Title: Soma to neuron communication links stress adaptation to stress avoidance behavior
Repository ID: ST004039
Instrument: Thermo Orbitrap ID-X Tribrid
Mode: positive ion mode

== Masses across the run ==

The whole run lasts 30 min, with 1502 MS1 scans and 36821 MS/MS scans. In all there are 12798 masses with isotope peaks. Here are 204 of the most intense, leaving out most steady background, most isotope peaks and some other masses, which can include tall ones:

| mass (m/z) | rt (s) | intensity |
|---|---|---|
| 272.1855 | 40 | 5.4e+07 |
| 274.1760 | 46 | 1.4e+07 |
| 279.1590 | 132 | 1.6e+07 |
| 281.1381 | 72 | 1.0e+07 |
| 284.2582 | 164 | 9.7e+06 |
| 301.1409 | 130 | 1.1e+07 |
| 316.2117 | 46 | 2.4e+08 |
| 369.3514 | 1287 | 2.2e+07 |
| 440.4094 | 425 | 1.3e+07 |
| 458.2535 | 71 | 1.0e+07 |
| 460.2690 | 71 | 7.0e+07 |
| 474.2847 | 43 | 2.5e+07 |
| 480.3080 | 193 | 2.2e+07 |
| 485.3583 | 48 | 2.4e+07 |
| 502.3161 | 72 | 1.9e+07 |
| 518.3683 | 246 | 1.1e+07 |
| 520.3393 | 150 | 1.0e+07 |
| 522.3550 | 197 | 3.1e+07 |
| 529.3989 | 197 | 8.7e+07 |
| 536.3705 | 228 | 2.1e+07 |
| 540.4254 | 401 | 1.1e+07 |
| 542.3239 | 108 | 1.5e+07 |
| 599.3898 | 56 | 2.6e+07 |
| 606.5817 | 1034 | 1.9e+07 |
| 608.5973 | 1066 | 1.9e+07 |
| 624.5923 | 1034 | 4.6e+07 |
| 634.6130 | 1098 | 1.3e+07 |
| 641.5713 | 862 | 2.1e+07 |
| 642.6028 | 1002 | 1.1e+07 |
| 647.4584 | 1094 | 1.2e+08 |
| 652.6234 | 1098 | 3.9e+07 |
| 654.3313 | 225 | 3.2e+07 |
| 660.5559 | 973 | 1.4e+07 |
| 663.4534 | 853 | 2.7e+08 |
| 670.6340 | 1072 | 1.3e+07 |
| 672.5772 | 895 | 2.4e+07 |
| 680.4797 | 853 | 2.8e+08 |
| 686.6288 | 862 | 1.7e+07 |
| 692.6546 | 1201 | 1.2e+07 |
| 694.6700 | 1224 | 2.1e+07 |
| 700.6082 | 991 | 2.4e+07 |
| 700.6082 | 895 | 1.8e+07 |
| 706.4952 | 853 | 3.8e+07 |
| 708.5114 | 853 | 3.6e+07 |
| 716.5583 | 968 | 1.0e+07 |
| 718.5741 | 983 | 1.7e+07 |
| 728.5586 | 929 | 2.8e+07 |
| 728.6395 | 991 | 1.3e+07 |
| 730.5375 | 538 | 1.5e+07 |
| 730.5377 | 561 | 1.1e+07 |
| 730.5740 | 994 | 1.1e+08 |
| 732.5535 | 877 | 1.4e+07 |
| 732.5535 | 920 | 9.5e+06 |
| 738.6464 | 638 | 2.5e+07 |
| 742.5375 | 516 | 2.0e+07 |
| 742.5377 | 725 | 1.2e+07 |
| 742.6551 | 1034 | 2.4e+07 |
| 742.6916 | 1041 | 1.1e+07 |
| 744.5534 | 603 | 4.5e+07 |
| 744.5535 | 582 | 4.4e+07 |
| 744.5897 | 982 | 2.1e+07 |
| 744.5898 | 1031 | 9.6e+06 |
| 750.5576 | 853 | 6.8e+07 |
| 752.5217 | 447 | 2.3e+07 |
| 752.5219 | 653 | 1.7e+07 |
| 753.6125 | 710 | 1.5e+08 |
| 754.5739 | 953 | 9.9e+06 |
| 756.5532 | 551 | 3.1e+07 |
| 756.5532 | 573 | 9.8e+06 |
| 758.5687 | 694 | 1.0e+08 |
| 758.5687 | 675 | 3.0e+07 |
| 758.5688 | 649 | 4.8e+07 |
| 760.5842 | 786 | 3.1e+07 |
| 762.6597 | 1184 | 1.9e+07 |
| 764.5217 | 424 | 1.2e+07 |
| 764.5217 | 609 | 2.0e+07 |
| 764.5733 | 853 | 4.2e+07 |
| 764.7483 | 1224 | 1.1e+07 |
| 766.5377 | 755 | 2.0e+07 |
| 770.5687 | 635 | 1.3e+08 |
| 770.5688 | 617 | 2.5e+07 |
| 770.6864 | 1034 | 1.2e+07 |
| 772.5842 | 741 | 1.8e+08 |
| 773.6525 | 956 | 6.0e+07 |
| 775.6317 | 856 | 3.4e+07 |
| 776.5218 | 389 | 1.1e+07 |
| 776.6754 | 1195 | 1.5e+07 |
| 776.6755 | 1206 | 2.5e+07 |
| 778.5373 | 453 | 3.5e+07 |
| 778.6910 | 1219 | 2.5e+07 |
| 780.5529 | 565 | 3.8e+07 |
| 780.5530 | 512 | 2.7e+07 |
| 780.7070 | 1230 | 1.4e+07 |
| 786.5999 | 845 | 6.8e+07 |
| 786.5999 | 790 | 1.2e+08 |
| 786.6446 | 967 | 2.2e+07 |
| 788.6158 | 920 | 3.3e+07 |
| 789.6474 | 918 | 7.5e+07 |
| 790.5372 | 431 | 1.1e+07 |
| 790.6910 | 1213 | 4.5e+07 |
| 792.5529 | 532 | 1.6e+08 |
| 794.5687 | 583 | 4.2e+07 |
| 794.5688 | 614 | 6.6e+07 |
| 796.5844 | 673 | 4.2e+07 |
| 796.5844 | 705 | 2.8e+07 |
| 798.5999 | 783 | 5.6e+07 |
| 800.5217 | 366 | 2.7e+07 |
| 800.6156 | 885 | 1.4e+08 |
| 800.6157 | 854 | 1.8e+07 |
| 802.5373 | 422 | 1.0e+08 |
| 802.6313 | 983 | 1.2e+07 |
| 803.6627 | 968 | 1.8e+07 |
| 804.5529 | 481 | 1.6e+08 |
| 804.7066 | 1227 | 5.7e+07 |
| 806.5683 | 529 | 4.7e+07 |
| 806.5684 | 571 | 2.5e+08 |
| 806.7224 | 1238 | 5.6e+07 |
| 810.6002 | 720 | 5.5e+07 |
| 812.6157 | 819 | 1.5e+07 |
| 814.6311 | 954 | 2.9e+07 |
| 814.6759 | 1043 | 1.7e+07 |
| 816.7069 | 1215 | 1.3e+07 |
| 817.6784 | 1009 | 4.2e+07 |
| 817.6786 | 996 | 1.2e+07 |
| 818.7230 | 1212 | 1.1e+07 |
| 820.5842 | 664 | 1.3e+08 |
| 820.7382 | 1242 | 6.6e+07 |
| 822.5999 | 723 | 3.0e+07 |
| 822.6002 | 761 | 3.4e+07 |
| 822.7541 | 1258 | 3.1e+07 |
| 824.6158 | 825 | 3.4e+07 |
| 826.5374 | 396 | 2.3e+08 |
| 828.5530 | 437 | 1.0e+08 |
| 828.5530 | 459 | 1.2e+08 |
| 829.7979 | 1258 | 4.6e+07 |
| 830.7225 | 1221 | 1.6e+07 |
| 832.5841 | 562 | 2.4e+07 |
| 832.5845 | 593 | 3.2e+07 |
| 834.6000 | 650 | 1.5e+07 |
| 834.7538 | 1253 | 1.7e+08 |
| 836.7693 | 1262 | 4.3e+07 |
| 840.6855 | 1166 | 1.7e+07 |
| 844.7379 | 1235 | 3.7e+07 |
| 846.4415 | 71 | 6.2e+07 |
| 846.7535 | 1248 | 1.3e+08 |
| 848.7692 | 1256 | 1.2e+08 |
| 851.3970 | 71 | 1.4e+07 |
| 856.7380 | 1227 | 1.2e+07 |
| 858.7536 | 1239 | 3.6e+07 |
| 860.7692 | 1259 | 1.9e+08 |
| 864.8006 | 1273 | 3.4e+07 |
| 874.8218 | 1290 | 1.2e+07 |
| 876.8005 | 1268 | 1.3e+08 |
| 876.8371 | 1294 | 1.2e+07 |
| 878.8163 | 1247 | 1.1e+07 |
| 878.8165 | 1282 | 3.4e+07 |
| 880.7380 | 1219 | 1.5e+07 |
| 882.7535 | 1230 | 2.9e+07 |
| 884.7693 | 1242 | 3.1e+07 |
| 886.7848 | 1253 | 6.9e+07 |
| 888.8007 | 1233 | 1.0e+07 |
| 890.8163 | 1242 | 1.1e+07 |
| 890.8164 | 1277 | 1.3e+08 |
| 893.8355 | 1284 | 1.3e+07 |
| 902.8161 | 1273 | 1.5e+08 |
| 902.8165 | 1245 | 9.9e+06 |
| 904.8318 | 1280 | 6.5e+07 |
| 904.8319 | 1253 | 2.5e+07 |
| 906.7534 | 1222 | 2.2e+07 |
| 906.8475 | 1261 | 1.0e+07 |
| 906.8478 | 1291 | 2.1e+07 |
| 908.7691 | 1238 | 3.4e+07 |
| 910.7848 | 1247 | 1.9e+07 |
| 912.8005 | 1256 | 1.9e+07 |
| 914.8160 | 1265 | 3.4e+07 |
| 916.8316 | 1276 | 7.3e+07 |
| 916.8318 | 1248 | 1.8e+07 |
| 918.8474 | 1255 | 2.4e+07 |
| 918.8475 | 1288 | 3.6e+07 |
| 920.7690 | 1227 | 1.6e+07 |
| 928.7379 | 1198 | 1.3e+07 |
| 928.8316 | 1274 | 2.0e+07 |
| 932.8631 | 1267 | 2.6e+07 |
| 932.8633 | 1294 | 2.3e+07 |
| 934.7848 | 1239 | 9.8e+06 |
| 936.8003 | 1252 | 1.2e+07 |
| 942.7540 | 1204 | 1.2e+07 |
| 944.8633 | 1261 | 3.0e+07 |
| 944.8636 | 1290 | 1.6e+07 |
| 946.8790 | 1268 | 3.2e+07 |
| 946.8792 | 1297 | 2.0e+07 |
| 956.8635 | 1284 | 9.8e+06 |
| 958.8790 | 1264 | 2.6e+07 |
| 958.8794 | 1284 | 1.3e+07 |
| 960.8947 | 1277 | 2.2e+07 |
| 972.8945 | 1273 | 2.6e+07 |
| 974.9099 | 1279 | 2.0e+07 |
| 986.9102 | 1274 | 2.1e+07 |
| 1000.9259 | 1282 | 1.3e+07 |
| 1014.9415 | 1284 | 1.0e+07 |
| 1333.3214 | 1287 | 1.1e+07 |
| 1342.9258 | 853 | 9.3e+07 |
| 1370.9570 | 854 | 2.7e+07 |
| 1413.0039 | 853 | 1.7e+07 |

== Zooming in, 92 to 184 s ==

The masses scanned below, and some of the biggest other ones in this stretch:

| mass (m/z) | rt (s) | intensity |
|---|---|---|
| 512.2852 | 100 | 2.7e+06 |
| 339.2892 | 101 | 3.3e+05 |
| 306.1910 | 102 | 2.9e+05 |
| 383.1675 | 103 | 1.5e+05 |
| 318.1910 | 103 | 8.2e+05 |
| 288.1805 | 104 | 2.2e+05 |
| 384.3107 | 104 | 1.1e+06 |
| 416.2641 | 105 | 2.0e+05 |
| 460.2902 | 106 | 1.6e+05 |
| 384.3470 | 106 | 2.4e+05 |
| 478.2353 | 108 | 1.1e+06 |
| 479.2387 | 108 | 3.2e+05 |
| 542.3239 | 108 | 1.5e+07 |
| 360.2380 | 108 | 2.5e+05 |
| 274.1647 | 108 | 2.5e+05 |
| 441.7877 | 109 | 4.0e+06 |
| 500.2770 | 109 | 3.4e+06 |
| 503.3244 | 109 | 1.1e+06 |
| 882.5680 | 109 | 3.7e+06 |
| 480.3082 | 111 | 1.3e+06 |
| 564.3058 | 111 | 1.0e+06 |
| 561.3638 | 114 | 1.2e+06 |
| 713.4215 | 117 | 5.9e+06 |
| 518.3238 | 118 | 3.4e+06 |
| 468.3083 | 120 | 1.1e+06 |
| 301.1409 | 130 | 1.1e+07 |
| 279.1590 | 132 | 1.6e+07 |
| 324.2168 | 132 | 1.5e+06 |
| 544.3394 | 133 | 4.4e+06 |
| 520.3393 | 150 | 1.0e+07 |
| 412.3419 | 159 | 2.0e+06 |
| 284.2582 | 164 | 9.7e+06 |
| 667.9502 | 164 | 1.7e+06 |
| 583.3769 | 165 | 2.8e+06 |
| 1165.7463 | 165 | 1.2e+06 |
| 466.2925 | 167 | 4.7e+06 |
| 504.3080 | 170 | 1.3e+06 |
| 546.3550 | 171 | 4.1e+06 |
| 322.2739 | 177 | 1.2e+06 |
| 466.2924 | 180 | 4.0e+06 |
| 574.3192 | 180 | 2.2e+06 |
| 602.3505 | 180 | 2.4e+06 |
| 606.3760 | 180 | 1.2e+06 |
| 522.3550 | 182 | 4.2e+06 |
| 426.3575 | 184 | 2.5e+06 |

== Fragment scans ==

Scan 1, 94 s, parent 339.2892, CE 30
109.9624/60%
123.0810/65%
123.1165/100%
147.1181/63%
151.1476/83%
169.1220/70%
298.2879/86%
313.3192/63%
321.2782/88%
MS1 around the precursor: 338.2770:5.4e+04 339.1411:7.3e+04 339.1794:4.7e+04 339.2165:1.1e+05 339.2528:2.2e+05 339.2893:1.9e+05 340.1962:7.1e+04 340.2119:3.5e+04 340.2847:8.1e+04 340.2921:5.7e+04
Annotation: The ion is C21H39O3+. Estimated probability 0.90.
Chance of each structure for C21H38O3 [M+H]+:
COC(=O)CC(C)CCC1C(C)(O)CCC2C(C)(C)CCCC21C: 0.20
something else: 0.80
Peak assignments:
123.0810: C8H11O+
123.1165: C9H15+
151.1476: C11H19+ (C10H20O3 lost)
169.1220: C10H17O2+ (C11H22O lost)
321.2782: C21H37O2+ (H2O lost)

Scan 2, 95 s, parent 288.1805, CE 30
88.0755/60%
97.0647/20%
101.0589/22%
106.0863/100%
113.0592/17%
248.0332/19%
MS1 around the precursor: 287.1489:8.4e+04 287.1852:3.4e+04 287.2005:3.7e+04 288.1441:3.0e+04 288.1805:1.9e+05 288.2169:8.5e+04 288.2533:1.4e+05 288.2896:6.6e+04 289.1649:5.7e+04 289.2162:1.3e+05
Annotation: The ion is C14H26NO5+. Estimated probability 0.97.
Peak assignments:
88.0755: C4H10NO+
97.0647: C6H9O+ (C8H17NO4 lost)
101.0589: C5H9O2+ (C9H17NO3 lost)
106.0863: C4H12NO2+ (C10H14O3 lost)
113.0592: C6H9O2+ (C8H17NO3 lost)

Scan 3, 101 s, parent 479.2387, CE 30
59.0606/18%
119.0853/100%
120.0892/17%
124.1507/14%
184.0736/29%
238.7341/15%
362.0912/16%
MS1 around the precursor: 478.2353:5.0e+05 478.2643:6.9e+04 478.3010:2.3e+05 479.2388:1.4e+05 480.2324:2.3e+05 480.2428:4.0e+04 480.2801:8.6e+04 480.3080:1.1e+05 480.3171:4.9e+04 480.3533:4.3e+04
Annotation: Low-mass fragments fit 119.0853 C9H11+, 59.0606 C2H7N2+.

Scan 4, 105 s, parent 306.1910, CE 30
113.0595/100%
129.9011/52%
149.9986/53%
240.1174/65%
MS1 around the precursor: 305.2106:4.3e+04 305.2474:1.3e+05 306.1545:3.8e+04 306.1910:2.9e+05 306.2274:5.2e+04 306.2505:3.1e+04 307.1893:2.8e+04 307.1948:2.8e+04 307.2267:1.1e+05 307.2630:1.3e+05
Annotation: Tentative composition C14H28NO6+. This scan alone may not settle the call.

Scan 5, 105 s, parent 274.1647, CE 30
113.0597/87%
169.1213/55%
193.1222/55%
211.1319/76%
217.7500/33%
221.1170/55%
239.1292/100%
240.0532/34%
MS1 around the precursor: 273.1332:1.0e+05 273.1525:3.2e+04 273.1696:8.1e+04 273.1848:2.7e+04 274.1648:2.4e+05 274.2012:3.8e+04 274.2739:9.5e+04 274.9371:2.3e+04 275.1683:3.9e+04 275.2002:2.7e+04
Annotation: Ion C13H24NO5+, likely [M+NH4]+ of C13H20O5; structure open. Estimated probability 0.95.
Peak assignments:
113.0597: C6H9O2+ (C7H15NO3 lost)
169.1213: C10H17O2+ (C3H7NO3 lost)
193.1222: C12H17O2+
211.1319: C12H19O3+ (CH5NO2 lost)
221.1170: C13H17O3+ (2 H2O + NH3 lost)

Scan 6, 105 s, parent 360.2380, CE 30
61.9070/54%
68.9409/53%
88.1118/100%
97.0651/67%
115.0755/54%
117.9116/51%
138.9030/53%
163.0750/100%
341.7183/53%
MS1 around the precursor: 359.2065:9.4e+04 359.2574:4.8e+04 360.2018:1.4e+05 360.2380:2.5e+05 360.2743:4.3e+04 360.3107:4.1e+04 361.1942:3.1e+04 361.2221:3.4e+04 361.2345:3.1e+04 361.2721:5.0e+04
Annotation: Tentative composition C18H34NO6+. This scan alone may not settle the call. Estimated probability 0.71. The spectrum may be mixed.
Peak assignments:
88.1118: C5H14N+
97.0651: C6H9O+
115.0755: C6H11O2+
163.0750: C10H11O2+

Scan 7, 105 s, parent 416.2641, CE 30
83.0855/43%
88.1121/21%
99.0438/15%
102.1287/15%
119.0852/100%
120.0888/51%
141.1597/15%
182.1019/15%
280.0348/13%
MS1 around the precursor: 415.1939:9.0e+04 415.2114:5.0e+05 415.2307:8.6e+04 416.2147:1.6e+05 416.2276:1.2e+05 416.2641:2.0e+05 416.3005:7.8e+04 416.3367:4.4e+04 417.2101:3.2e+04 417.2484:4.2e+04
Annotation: Low-mass fragments fit 119.0852 C9H11+, 99.0438 C5H7O2+, 88.1121 C5H14N+, 83.0855 C6H11+. The spectrum may be mixed.

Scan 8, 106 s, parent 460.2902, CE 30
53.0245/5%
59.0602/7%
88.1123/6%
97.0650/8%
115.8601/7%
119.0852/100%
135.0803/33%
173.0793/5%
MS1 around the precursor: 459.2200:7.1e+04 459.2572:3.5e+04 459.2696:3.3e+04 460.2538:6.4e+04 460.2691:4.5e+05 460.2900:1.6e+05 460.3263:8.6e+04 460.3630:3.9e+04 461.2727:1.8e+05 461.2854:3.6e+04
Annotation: Tentative composition C23H42NO8+. The call may need more than this one scan. Estimated probability 0.61. The spectrum may be mixed.
Peak assignments:
97.0650: C6H9O+
119.0852: C9H11+
135.0803: C9H11O+

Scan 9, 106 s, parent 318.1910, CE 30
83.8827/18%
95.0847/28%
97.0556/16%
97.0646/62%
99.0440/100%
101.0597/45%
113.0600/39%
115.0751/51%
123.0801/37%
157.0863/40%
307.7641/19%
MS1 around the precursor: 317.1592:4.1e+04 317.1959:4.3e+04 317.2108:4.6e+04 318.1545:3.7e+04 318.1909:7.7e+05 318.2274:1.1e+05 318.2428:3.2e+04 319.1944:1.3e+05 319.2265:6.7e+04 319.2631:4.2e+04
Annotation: Tentative composition C15H28NO6+. Estimated probability 0.87.
Peak assignments:
95.0847: C7H11+
97.0646: C6H9O+
99.0440: C5H7O2+
101.0597: C5H9O2+
113.0600: C6H9O2+
115.0751: C6H11O2+
123.0801: C8H11O+ (C7H17NO5 lost)
157.0863: C8H13O3+ (C7H15NO3 lost)

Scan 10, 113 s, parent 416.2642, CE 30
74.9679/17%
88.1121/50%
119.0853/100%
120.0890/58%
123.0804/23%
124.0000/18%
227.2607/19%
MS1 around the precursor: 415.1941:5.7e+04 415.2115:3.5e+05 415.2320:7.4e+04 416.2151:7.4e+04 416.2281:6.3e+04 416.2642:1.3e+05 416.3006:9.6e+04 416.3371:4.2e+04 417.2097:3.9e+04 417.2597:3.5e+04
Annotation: Low-mass fragments fit 123.0804 C8H11O+, 119.0853 C9H11+, 88.1121 C5H14N+. The spectrum may be mixed.

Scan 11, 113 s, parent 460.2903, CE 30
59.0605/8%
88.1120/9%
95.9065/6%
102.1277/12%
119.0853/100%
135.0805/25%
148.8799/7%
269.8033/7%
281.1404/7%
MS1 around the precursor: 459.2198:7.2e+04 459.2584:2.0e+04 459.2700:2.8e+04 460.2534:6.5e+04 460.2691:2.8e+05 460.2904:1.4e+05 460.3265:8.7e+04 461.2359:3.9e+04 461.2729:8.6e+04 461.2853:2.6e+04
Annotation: Low-mass fragments fit 135.0805 C9H11O+, 119.0853 C9H11+, 102.1277 C6H16N+, 88.1120 C5H14N+, 59.0605 C2H7N2+. The spectrum may be mixed.

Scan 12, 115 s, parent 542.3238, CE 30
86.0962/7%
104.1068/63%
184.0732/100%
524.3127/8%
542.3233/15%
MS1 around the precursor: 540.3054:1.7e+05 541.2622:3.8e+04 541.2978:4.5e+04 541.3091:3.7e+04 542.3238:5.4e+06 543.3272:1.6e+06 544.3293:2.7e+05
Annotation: Level 3: LPC 20:5 | C28H48NO7P | [M+H]+.
Peak assignments:
86.0962: C5H12N+
104.1068: C5H14NO+
184.0732: C5H15NO4P+
524.3127: C28H47NO6P+ (H2O lost)
542.3233: precursor

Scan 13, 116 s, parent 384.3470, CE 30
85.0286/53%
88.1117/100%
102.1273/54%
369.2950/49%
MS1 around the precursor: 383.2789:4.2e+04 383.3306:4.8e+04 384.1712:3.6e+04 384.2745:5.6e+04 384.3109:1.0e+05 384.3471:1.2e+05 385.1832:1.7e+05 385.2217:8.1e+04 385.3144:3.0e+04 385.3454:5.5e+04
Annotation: The ion is C23H46NO3+. Estimated probability 0.95.
Peak assignments:
85.0286: C4H5O2+
88.1117: C5H14N+
102.1273: C6H16N+

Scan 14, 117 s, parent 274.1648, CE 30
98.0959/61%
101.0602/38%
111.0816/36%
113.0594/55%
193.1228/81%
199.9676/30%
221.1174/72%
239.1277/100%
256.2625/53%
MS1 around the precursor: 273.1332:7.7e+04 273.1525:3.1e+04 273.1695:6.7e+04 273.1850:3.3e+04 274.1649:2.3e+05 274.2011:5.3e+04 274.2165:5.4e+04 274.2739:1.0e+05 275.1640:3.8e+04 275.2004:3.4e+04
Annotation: The ion is C13H24NO5+. Estimated probability 0.99.
Peak assignments:
101.0602: C5H9O2+ (C8H15NO3 lost)
113.0594: C6H9O2+ (C7H15NO3 lost)
193.1228: C12H17O2+
221.1174: C13H17O3+ (2 H2O + NH3 lost)
239.1277: C13H19O4+ (H2O + NH3 lost)

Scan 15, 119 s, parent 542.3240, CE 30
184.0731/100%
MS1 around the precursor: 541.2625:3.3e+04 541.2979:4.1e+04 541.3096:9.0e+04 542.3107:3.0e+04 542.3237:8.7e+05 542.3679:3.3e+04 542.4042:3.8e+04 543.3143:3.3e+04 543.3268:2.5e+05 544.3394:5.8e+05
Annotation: [M+H]+ of LPC 20:5, C28H48NO7P (rule-based lipid annotation).
Peak assignments:
184.0731: C5H15NO4P+

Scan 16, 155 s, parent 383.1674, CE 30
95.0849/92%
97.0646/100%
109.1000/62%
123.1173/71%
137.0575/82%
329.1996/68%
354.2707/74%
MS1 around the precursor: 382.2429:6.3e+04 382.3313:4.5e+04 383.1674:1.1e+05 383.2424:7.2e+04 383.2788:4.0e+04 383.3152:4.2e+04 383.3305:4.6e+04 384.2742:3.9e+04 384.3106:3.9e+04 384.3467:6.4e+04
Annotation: Ion C17H28NaO8+, likely [M+Na]+ of C17H28O8; structure open. Another ion of the same compound would help confirm this. Estimated probability 0.80. The spectrum may be mixed.
Peak assignments:
95.0849: C7H11+
97.0646: C6H9O+
109.1000: C8H13+
123.1173: C9H15+
137.0575: C6H10NaO2+

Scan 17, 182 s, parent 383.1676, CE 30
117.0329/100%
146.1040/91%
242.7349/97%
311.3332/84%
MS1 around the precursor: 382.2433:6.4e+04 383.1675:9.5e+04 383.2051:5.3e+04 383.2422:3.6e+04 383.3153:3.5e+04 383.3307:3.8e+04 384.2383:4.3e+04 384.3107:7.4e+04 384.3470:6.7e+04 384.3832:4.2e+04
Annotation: The ion is C17H28NaO8+. Another ion of the same compound would help confirm this. The spectrum may be mixed.

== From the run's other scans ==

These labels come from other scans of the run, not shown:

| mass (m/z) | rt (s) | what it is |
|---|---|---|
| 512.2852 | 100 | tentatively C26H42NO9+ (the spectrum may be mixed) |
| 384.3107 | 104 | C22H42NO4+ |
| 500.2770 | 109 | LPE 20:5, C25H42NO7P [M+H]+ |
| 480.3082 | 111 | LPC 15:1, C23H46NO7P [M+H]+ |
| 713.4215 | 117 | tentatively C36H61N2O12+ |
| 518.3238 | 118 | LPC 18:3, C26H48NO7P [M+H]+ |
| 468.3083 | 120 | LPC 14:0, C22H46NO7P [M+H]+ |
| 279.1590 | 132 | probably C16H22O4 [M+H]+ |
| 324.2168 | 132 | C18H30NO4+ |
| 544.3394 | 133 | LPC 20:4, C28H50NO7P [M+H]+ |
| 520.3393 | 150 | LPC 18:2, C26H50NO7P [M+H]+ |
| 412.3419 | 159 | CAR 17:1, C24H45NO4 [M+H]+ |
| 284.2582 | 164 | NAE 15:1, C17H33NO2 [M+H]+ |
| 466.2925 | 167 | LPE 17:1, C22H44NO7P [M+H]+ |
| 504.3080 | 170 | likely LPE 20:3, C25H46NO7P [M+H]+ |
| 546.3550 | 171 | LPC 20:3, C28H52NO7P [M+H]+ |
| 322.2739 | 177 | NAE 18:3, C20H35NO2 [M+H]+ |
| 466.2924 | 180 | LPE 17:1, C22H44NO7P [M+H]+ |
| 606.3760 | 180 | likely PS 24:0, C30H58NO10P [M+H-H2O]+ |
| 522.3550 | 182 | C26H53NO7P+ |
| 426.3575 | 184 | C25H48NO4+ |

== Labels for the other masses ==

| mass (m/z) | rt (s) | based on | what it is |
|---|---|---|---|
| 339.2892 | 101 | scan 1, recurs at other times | C21H39O3+ (perhaps background, or a peak's tail) |
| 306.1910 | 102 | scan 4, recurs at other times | tentatively C14H28NO6+ (perhaps background, or a peak's tail) |
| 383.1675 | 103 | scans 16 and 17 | probably C17H28O8 [M+Na]+ (the spectrum may be mixed) |
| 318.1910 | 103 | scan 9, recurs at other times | tentatively C15H28NO6+ (perhaps background, or a peak's tail) |
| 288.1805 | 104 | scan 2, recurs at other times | C14H26NO5+ (perhaps background, or a peak's tail) |
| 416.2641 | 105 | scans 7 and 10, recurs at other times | unknown (perhaps background, or a peak's tail) |
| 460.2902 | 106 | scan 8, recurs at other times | tentatively C23H42NO8+ (the spectrum may be mixed) (perhaps background, or a peak's tail) |
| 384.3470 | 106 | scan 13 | C23H46NO3+ |
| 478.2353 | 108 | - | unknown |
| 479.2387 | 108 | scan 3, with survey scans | probably an isotope peak of 478.2353 |
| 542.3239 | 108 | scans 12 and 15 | LPC 20:5, C28H48NO7P [M+H]+ |
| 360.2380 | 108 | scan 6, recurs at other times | tentatively C18H34NO6+ (the spectrum may be mixed) (perhaps background, or a peak's tail) |
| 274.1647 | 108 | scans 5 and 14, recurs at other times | probably C13H20O5 [M+NH4]+ (perhaps background, or a peak's tail) |
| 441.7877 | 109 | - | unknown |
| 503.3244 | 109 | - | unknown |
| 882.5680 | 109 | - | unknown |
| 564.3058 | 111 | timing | probably [M+Na]+ of the molecule that gives 542.3239 (LPC 20:5) |
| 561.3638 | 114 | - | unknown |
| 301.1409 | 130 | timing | probably [M+Na]+ of the molecule that gives 279.1590 (C16H22O4) |
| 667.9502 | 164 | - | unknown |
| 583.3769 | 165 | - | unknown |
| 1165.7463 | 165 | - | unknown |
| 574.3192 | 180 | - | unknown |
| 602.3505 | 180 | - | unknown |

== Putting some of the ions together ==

- At 108 s, 2 masses probably come from one molecule, LPC 20:5 (C28H48NO7P): 542.3239 [M+H]+ and 564.3058 [M+Na]+.
- At 132 s, 2 masses probably come from one molecule, C16H22O4: 279.1590 [M+H]+ and 301.1409 [M+Na]+.